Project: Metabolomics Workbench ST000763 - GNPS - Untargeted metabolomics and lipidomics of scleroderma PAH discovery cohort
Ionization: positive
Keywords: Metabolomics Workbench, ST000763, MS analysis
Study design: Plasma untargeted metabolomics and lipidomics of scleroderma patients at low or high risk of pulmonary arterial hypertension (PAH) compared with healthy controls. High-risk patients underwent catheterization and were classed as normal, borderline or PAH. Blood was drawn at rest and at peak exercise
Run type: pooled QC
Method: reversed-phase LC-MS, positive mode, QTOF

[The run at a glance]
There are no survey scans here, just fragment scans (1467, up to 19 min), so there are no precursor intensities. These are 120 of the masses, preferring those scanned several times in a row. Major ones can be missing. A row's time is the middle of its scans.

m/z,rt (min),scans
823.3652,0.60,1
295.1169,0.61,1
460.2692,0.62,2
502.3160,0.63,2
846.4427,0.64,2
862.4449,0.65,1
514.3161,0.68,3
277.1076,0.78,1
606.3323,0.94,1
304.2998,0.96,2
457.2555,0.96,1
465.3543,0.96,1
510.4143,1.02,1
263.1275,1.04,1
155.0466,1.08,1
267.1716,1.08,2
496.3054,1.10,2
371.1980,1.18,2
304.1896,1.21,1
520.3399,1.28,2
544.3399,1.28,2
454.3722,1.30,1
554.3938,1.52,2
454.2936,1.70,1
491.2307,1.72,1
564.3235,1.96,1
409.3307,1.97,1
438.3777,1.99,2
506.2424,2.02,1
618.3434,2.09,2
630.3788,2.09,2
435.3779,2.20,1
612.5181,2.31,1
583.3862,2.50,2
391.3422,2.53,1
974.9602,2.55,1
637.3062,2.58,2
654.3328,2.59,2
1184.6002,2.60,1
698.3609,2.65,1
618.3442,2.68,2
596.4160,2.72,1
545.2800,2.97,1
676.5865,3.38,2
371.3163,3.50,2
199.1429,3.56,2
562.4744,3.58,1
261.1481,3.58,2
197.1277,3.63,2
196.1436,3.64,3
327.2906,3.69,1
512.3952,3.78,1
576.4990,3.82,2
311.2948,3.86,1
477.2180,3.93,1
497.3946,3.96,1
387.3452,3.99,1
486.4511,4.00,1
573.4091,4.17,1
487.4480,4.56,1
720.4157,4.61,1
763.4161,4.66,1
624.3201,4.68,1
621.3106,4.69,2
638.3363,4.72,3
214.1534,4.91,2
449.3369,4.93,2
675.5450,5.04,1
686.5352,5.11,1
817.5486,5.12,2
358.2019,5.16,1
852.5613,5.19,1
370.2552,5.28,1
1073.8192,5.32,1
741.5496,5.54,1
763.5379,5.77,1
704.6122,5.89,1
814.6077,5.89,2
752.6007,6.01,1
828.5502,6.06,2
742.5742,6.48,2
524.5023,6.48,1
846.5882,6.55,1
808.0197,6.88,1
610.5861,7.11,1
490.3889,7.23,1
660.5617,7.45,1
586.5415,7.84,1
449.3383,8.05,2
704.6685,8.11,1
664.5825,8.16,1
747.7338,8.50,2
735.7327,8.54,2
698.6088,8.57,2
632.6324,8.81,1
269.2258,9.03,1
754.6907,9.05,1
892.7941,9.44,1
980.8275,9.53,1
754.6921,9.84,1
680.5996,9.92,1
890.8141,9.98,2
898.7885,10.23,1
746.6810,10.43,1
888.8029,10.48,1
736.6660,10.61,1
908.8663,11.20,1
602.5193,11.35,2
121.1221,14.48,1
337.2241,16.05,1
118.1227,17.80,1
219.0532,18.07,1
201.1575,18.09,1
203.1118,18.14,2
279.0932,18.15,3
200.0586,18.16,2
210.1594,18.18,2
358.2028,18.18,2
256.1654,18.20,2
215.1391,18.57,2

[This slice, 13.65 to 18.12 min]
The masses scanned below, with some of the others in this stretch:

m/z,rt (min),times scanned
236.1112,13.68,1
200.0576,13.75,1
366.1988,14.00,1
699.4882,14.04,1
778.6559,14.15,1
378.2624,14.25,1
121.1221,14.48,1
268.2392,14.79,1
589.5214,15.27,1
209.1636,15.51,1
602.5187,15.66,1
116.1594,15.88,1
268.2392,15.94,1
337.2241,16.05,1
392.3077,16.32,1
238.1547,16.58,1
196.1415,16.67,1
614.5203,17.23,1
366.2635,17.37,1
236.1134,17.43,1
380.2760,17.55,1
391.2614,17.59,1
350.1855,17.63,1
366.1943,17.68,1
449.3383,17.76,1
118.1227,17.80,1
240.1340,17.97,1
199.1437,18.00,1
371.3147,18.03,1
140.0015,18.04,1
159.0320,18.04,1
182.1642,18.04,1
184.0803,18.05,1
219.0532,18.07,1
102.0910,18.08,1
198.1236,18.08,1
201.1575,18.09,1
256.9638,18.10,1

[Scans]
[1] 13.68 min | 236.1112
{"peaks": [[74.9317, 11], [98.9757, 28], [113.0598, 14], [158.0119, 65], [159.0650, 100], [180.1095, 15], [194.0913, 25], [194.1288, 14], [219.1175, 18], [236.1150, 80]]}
[M+NH4]+ of C9H14O6; probably triacetin, CC(=O)OCC(COC(C)=O)OC(C)=O or a near isomer.

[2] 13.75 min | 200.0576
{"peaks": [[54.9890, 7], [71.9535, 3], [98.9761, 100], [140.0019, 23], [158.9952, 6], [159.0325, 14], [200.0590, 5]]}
Likely calcium adduct ion: CaC7H14NO3+.

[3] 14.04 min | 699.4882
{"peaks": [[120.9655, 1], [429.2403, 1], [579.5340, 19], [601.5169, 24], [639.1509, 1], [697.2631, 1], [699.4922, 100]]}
Formula candidates: C39H73O6P2+, score 0.18.

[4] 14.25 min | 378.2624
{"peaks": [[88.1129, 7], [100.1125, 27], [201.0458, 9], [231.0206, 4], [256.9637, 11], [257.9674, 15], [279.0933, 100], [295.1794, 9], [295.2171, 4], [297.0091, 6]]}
Low-mass fragments fit 100.1125 C6H14N+, 88.1129 C5H14N+.

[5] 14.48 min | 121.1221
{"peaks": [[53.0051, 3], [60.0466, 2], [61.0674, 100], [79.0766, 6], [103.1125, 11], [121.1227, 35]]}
Tentative composition C6H17O2+. Some main peaks are unassigned, so the spectrum may be mixed.

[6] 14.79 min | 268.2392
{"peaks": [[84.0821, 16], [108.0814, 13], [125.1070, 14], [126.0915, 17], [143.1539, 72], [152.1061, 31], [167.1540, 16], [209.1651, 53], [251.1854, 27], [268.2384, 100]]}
Mass differences fit C3H9N to 209.1651. Low-mass fragments fit 167.1540 C10H19N2+, 143.1539 C8H19N2+, 125.1070 C7H13N2+, 108.0814 C7H10N+. Formula candidates: C15H30N3O+, score 0.41.

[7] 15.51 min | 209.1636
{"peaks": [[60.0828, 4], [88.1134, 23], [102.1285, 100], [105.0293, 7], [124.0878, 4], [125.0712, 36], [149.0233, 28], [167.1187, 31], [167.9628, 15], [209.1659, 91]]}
Low-mass fragments fit 102.1285 C6H16N+.

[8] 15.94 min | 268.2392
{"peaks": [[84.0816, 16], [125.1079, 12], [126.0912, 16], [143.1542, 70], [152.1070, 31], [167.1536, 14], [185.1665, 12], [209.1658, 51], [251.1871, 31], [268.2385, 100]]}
Mass differences fit C3H9N to 209.1658. Low-mass fragments fit 143.1542 C8H19N2+, 125.1079 C7H13N2+, 84.0816 C5H10N+. Formula candidates: C15H30N3O+, score 0.42.

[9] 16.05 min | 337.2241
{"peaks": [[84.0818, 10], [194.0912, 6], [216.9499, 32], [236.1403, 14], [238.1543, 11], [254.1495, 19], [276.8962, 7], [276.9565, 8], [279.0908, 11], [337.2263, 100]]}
Low-mass fragments fit 84.0818 C5H10N+.

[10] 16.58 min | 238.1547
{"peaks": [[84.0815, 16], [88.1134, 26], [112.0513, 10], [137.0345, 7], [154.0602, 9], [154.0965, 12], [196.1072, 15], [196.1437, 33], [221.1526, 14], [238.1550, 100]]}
Tentative composition C12H20N3O2+. This ion alone may not settle the call.
Fragment ions:
  84.0815: C5H10N+
  112.0513: C4H6N3O+
  137.0345: C6H5N2O2+
  154.0602: C6H8N3O2+ (loss of C6H12)
  154.0965: C7H12N3O+ (loss of C5H8O)
  196.1072: C9H14N3O2+ (loss of C3H6)
  196.1437: C10H18N3O+ (loss of C2H2O)
  221.1526: C12H19N3O+•
  238.1550: precursor

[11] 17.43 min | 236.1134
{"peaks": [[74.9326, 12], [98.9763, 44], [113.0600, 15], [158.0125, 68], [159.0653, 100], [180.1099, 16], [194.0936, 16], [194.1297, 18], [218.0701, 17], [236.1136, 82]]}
[M+NH4]+ of C9H14O6; probably triacetin, CC(=O)OCC(COC(C)=O)OC(C)=O or a near isomer.

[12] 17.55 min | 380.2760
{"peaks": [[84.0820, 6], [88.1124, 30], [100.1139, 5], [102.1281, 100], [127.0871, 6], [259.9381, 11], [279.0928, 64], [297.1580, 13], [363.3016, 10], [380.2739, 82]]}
Low-mass fragments fit 127.0871 C6H11N2O+, 102.1281 C6H16N+, 88.1124 C5H14N+.

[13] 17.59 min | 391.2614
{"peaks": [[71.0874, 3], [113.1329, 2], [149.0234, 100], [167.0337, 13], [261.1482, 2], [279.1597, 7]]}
Formula candidates: C22H35N2O4+, score 0.16.

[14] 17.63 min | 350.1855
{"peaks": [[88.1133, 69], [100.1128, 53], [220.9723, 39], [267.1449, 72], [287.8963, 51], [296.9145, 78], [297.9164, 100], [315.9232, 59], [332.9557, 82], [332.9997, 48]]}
Low-mass fragments fit 100.1128 C6H14N+.

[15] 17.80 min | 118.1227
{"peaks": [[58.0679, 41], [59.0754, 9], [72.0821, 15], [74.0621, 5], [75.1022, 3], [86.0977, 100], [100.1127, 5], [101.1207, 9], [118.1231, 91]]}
Tentative composition C6H16NO+. This spectrum alone may not be enough to confirm it.

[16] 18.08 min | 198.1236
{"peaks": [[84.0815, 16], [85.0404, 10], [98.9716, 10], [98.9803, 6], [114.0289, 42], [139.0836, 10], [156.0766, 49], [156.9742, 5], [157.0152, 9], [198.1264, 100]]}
Mass differences fit C3H6 to 156.0766. Low-mass fragments fit 85.0404 C3H5N2O+, 84.0815 C5H10N+. Formula candidates: C9H16N3O2+, score 0.24.

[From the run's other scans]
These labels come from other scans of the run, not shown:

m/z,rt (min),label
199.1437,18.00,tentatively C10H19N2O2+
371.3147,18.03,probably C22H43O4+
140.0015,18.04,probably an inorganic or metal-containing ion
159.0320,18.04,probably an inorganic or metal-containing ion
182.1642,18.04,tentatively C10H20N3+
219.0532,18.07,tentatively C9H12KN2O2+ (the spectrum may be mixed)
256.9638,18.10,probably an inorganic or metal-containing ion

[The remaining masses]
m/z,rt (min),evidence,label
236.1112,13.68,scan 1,"likely triacetin or an isomer, C9H14O6 [M+NH4]+"
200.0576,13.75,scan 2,probably a calcium adduct ion
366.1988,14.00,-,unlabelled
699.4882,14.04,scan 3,unlabelled
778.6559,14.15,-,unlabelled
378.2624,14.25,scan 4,unlabelled
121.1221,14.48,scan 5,tentatively C6H17O2+ (the spectrum may be mixed)
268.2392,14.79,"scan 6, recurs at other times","unlabelled (perhaps background, or a peak's tail)"
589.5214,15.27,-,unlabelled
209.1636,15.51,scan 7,unlabelled
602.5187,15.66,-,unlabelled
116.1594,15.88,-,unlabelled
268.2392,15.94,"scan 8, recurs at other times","unlabelled (perhaps background, or a peak's tail)"
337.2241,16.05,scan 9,unlabelled
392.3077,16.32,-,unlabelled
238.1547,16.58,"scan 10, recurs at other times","tentatively C12H20N3O2+ (perhaps background, or a peak's tail)"
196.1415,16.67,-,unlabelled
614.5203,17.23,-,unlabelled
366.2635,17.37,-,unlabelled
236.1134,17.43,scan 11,"likely triacetin or an isomer, C9H14O6 [M+NH4]+"
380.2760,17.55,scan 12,unlabelled
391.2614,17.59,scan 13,unlabelled
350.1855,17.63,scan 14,unlabelled
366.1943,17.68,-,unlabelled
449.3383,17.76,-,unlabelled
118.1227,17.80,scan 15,tentatively C6H16NO+
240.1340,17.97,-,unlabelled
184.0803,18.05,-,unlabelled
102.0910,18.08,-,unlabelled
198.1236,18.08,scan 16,unlabelled
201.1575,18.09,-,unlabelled